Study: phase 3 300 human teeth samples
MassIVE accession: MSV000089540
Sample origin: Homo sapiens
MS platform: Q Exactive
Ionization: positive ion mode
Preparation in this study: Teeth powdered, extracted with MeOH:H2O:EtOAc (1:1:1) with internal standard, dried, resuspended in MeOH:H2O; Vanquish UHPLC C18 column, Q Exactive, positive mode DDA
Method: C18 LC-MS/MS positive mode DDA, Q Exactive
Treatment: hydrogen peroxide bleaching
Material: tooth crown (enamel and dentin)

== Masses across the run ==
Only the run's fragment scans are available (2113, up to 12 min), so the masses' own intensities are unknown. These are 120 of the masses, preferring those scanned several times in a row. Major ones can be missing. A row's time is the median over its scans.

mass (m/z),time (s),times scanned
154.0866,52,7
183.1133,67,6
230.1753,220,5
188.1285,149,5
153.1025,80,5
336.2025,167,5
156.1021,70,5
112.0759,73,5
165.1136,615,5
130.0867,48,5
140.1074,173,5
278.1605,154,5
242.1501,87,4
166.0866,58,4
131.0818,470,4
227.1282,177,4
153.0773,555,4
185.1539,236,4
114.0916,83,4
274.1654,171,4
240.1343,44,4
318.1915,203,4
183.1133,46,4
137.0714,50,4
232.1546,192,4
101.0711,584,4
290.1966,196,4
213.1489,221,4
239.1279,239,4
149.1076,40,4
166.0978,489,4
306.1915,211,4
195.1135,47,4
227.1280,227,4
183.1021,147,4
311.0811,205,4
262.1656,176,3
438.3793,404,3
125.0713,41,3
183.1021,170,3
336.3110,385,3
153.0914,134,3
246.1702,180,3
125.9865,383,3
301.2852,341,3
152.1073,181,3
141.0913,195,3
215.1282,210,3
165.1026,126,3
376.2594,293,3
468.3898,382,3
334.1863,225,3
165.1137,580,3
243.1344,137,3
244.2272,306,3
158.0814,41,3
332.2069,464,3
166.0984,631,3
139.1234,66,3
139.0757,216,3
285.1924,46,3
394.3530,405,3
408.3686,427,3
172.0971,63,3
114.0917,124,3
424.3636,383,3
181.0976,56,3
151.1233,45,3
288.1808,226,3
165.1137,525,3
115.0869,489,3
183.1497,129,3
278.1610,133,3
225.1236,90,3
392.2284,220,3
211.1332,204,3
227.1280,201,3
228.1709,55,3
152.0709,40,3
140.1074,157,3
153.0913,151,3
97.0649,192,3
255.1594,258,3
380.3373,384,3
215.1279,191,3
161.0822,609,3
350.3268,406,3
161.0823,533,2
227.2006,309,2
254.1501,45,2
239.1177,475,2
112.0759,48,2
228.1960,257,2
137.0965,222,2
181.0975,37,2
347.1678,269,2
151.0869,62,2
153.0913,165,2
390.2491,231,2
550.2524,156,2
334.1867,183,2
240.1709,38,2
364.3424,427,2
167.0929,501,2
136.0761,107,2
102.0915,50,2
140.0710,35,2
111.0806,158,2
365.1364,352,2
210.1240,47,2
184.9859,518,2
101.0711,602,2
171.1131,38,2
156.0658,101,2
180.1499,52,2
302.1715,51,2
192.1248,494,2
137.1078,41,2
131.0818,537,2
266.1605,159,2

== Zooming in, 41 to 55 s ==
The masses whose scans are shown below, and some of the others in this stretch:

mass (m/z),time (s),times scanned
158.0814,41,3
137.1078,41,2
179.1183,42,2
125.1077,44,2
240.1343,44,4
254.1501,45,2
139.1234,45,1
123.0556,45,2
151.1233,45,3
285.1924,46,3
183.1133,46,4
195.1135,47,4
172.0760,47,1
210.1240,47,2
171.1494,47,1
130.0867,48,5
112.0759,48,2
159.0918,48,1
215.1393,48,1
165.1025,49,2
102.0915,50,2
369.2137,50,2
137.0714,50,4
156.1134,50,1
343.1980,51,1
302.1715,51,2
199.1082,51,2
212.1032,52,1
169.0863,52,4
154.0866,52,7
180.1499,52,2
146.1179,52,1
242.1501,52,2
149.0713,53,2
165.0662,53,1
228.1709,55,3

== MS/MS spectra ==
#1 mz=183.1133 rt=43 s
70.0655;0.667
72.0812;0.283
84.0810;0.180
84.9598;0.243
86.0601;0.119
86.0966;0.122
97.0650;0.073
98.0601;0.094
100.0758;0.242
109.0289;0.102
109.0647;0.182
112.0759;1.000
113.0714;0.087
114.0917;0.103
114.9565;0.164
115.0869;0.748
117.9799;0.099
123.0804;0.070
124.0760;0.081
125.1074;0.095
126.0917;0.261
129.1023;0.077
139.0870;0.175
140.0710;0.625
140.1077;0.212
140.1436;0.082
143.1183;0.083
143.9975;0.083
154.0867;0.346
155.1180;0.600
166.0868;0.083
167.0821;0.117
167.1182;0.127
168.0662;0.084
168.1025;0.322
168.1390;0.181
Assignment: Tentative composition C9H15N2O2+.
Assigned peaks: 70.0655: C4H8N+; 72.0812: C4H10N+; 84.0810: C5H10N+; 86.0601: C4H8NO+; 86.0966: C5H12N+; 97.0650: C6H9O+; 98.0601: C5H8NO+; 100.0758: C5H10NO+; 109.0289: C6H5O2+; 109.0647: C7H9O+; 112.0759: C6H10NO+; 113.0714: C5H9N2O+; 114.0917: C6H12NO+; 115.0869: C5H11N2O+; 123.0804: C8H11O+; 124.0760: C7H10NO+; 125.1074: C7H13N2+; 126.0917: C7H12NO+; 129.1023: C6H13N2O+; 139.0870: C7H11N2O+; 140.0710: C7H10NO2+; 140.1077: C8H14NO+; 154.0867: C8H12NO2+; 155.1180: C8H15N2O+; 166.0868: C9H12NO2+; 167.0821: C8H11N2O2+

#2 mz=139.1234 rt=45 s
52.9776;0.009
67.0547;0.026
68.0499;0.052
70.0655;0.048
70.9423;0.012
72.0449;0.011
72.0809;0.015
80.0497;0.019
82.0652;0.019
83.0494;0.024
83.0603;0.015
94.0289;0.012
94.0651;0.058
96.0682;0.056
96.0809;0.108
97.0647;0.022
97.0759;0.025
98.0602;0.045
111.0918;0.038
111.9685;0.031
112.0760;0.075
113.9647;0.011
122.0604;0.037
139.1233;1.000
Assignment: Tentative composition C8H15N2+.
Assigned peaks: 67.0547: C5H7+; 68.0499: C4H6N+; 70.0655: C4H8N+; 72.0809: C4H10N+; 80.0497: C5H6N+; 82.0652: C5H8N+; 83.0603: C4H7N2+; 94.0651: C6H8N+; 96.0809: C6H10N+; 97.0759: C5H9N2+; 111.0918: C6H11N2+; 139.1233: C8H15N2+ (precursor)

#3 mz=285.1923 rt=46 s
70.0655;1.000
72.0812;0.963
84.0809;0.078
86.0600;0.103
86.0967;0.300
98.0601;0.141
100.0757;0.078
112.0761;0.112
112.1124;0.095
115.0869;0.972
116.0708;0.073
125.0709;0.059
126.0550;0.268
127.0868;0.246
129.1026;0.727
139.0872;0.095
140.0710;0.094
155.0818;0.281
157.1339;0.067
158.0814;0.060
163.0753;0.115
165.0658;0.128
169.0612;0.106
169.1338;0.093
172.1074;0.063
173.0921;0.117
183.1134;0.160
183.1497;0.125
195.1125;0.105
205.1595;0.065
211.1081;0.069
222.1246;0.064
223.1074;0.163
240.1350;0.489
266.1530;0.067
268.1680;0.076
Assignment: Likely formula C13H24N4O3 ([M+H]+, ion C13H25N4O3+). A better scan would help confirm this.
Assigned peaks: 70.0655: C4H8N+; 72.0812: C4H10N+; 84.0809: C5H10N+; 86.0600: C4H8NO+; 86.0967: C5H12N+; 98.0601: C5H8NO+; 100.0757: C5H10NO+; 112.0761: C6H10NO+; 112.1124: C7H14N+; 115.0869: C5H11N2O+; 116.0708: C5H10NO2+; 125.0709: C6H9N2O+; 126.0550: C6H8NO2+; 127.0868: C6H11N2O+; 129.1026: C6H13N2O+; 139.0872: C7H11N2O+; 140.0710: C7H10NO2+; 155.0818: C7H11N2O2+; 157.1339: C8H17N2O+; 158.0814: C7H12NO3+; 163.0753: C10H11O2+; 169.0612: C7H9N2O3+; 169.1338: C9H17N2O+; 173.0921: C7H13N2O3+; 183.1134: C9H15N2O2+; 183.1497: C10H19N2O+; 195.1125: C10H15N2O2+; 211.1081: C10H15N2O3+; 222.1246: C11H16N3O2+; 240.1350: C11H18N3O3+

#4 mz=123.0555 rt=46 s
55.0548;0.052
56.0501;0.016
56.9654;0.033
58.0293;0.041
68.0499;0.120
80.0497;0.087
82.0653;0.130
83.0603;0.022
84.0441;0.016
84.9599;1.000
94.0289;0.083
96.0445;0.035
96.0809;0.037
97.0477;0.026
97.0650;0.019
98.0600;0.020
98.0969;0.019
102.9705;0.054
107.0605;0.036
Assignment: Tentative composition C6H7N2O+. Much of the strong signal is not assigned to this ion.

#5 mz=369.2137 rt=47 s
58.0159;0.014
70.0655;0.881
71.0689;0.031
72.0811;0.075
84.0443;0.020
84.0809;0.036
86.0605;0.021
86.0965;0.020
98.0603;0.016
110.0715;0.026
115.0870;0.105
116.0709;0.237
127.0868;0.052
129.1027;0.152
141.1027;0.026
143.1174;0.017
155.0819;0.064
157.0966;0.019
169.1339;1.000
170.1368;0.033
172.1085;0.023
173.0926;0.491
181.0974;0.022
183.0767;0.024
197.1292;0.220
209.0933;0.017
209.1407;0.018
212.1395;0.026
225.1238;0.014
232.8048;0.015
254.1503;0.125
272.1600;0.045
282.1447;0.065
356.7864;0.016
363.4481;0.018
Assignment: [M+H]+ of C17H28N4O5; probably Pro-Val-Gly-Pro, CC(C)C(NC(=O)C1CCCN1)C(=O)NCC(=O)N1CCCC1C(=O)O or a near isomer. Likely class: Polypeptides.
Assigned peaks: 70.0655: C4H8N+; 72.0811: C4H10N+; 115.0870: C5H11N2O+; 116.0709: C5H10NO2+; 127.0868: C6H11N2O+; 129.1027: C6H13N2O+; 155.0819: C7H11N2O2+; 169.1339: C9H17N2O+; 173.0926: C7H13N2O3+; 197.1292: C10H17N2O2+; 254.1503: C12H20N3O3+; 272.1600: C12H22N3O4+; 282.1447: C13H20N3O4+

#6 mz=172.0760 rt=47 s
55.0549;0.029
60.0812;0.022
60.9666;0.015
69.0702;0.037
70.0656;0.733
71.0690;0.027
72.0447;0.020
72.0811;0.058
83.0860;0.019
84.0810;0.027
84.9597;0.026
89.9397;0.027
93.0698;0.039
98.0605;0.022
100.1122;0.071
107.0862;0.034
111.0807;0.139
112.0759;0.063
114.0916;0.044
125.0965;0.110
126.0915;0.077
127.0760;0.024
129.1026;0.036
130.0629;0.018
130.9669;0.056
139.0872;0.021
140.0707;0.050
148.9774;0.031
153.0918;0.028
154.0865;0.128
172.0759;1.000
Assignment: Tentative composition C11H10NO+. This ion alone may not settle the call.

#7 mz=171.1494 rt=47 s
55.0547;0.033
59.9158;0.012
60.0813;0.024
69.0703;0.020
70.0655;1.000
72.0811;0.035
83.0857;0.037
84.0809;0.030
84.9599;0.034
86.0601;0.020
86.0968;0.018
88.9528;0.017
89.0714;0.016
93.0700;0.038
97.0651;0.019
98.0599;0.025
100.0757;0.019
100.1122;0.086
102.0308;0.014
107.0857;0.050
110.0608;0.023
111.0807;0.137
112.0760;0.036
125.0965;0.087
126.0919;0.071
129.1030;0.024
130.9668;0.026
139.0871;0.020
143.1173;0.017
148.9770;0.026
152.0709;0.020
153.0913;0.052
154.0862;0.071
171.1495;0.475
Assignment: Likely formula C9H18N2O ([M+H]+, ion C9H19N2O+). Likely class: Carboxylic acids and derivatives.
Assigned peaks: 70.0655: C4H8N+; 100.1122: C6H14N+; 107.0857: C8H11+; 111.0807: C7H11O+; 125.0965: C8H13O+; 126.0919: C7H12NO+; 171.1495: C9H19N2O+ (precursor)

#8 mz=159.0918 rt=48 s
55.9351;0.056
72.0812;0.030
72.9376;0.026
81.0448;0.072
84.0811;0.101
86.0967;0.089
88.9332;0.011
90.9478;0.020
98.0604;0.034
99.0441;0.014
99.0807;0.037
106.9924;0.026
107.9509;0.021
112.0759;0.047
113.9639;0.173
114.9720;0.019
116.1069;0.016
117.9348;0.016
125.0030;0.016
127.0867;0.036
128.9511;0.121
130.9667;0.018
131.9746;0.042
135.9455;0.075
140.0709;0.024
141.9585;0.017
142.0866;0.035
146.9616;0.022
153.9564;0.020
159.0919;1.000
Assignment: Likely formula C10H10N2 ([M+H]+, ion C10H11N2+).

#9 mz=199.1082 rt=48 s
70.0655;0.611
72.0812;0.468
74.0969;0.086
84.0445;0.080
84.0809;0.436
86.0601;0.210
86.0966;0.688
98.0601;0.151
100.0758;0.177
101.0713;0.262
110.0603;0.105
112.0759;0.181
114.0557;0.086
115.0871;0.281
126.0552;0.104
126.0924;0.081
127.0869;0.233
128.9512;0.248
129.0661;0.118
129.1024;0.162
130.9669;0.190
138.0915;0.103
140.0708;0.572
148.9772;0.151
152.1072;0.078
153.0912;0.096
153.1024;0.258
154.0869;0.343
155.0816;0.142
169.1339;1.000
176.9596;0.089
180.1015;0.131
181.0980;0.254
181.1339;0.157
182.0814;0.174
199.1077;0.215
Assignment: Likely formula C9H14N2O3 ([M+H]+, ion C9H15N2O3+).
Assigned peaks: 70.0655: C4H8N+; 72.0812: C4H10N+; 74.0969: C4H12N+; 84.0445: C4H6NO+; 84.0809: C5H10N+; 86.0601: C4H8NO+; 86.0966: C5H12N+; 98.0601: C5H8NO+; 100.0758: C5H10NO+; 101.0713: C4H9N2O+; 110.0603: C6H8NO+; 112.0759: C6H10NO+; 114.0557: C5H8NO2+; 115.0871: C5H11N2O+; 126.0552: C6H8NO2+; 126.0924: C7H12NO+; 127.0869: C6H11N2O+; 129.0661: C5H9N2O2+; 129.1024: C6H13N2O+; 138.0915: C8H12NO+; 140.0708: C7H10NO2+; 153.1024: C8H13N2O+; 154.0869: C8H12NO2+; 155.0816: C7H11N2O2+; 181.0980: C9H13N2O2+; 182.0814: C9H12NO3+; 199.1077: C9H15N2O3+ (precursor)

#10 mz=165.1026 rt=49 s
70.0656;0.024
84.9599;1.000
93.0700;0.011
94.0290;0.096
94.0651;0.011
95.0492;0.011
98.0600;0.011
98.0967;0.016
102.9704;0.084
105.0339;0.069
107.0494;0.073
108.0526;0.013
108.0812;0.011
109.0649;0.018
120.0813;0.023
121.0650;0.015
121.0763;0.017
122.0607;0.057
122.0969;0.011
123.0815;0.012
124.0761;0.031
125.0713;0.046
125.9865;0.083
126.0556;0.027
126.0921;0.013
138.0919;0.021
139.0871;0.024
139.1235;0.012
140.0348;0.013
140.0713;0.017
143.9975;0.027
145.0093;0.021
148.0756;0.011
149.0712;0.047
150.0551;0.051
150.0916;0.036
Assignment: Tentative composition C9H13N2O+. A better scan would help confirm this. Much of the strong signal is not assigned to this ion.

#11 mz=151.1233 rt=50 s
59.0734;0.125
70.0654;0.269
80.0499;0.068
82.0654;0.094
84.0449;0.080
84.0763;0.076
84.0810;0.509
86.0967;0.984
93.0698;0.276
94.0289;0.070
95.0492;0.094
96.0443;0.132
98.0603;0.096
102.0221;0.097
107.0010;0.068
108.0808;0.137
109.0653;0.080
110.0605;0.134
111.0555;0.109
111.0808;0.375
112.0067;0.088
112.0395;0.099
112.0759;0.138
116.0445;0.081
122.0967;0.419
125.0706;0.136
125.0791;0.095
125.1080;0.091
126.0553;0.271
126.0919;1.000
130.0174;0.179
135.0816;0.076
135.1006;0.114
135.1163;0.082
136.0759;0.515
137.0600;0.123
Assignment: Ion formula C9H15N2+; adduct and structure open. A better scan would help confirm this. Much of the strong signal is not assigned to this ion.

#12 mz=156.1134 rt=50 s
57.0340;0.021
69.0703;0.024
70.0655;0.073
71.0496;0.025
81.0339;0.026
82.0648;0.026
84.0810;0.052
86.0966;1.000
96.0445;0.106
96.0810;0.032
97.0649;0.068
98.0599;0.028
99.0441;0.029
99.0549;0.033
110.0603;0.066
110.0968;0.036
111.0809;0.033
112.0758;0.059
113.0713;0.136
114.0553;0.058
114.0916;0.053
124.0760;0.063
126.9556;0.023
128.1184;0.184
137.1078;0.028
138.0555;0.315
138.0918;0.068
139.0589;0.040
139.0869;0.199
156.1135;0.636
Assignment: Likely formula C7H13N3O ([M+H]+, ion C7H14N3O+).
Assigned peaks: 70.0655: C4H8N+; 84.0810: C5H10N+; 86.0966: C5H12N+; 96.0445: C5H6NO+; 97.0649: C6H9O+; 110.0603: C6H8NO+; 112.0758: C6H10NO+; 113.0713: C5H9N2O+; 114.0916: C6H12NO+; 128.1184: C6H14N3+; 139.0869: C7H11N2O+; 156.1135: C7H14N3O+ (precursor)
Chance of each structure for C7H13N3O [M+H]+: 2-amino-4-(2-methylpropyl)-1,4-dihydroimidazol-5-one, CC(C)CC1N=C(N)NC1=O, p=0.06; 2-amino-4-butyl-1,4-dihydroimidazol-5-one, CCCCC1N=C(N)NC1=O, p=0.05; 2-amino-4,4-diethyl-1H-imidazol-5-one, CCC1(CC)N=C(N)NC1=O, p=0.04; none of these, p=0.85

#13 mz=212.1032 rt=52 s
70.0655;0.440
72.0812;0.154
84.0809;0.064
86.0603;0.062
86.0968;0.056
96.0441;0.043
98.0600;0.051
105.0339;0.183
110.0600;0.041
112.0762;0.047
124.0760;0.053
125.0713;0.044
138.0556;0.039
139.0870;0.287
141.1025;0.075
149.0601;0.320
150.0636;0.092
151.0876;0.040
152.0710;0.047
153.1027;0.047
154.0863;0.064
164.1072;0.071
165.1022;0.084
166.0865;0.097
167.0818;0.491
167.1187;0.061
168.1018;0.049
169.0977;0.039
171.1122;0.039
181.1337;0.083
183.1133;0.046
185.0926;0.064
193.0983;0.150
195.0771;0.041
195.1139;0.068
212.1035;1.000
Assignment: Likely formula C9H13N3O3 ([M+H]+, ion C9H14N3O3+).
Assigned peaks: 70.0655: C4H8N+; 72.0812: C4H10N+; 84.0809: C5H10N+; 86.0603: C4H8NO+; 86.0968: C5H12N+; 96.0441: C5H6NO+; 98.0600: C5H8NO+; 105.0339: C7H5O+; 110.0600: C6H8NO+; 112.0762: C6H10NO+; 124.0760: C7H10NO+; 125.0713: C6H9N2O+; 138.0556: C7H8NO2+; 139.0870: C7H11N2O+; 141.1025: C7H13N2O+; 151.0876: C8H11N2O+; 152.0710: C8H10NO2+; 153.1027: C8H13N2O+; 154.0863: C8H12NO2+; 167.0818: C8H11N2O2+; 169.0977: C8H13N2O2+; 185.0926: C8H13N2O3+; 195.0771: C9H11N2O3+; 212.1035: C9H14N3O3+ (precursor)

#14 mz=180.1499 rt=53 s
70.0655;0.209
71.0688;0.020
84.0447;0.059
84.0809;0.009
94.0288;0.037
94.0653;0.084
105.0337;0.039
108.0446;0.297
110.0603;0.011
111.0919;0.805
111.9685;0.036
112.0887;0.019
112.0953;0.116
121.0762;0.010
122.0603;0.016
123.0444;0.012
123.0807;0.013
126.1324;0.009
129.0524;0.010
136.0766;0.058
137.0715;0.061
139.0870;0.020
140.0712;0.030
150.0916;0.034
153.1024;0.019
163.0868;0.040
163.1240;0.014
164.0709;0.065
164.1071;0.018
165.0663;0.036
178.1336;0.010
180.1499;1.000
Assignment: Ion formula C10H18N3+; adduct and structure open. A better scan would help confirm this.
Assigned peaks: 70.0655: C4H8N+; 94.0653: C6H8N+; 111.0919: C6H11N2+; 180.1499: C10H18N3+ (precursor)

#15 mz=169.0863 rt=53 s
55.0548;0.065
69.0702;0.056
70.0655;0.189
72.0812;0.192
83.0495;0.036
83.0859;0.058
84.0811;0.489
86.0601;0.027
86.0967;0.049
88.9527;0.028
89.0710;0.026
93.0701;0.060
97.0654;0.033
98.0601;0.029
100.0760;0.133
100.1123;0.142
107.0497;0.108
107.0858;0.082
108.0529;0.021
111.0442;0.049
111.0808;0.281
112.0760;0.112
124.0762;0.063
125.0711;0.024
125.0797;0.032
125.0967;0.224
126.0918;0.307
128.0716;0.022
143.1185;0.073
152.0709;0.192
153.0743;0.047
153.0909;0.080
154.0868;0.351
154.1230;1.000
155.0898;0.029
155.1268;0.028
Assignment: Losses from the precursor: CO2 to 125.0967. By mass alone: 125.0967 C8H13O+, 124.0762 C7H10NO+, 112.0760 C6H10NO+, 111.0808 C7H11O+, 107.0858 C8H11+, 107.0497 C7H7O+, 100.0760 C5H10NO+, 93.0701 C7H9+, 83.0859 C6H11+, 69.0702 C5H9+, 55.0548 C4H7+. Formula: undetermined. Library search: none.

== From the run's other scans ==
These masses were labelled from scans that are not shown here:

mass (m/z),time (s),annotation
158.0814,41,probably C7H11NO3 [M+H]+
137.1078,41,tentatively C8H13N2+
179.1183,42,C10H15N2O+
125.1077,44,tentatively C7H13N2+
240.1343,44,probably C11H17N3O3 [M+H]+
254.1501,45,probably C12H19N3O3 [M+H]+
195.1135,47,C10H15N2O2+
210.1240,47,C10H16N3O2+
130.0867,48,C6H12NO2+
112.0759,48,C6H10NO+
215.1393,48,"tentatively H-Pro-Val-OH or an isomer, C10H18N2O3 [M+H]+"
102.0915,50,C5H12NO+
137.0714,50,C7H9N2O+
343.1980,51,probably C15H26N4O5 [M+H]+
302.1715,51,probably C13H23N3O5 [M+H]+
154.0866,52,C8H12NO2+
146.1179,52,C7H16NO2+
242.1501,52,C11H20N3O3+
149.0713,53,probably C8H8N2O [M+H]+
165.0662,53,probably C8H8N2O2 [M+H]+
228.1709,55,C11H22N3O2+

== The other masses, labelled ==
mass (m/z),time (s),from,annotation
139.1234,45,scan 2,tentatively C8H15N2+
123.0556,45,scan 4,tentatively C6H7N2O+ (the spectrum may be mixed)
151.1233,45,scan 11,probably C9H15N2+ (the spectrum may be mixed)
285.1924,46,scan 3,probably C13H24N4O3 [M+H]+
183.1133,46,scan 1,tentatively C9H15N2O2+
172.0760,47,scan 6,tentatively C11H10NO+
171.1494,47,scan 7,probably C9H18N2O [M+H]+
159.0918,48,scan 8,probably C10H10N2 [M+H]+
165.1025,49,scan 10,tentatively C9H13N2O+ (the spectrum may be mixed)
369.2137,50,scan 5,"likely Pro-Val-Gly-Pro or an isomer, C17H28N4O5 [M+H]+"
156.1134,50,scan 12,probably C7H13N3O [M+H]+
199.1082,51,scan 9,probably C9H14N2O3 [M+H]+
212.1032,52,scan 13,probably C9H13N3O3 [M+H]+
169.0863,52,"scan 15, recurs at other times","unassigned (perhaps background, or a peak's tail)"
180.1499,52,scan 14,probably C10H18N3+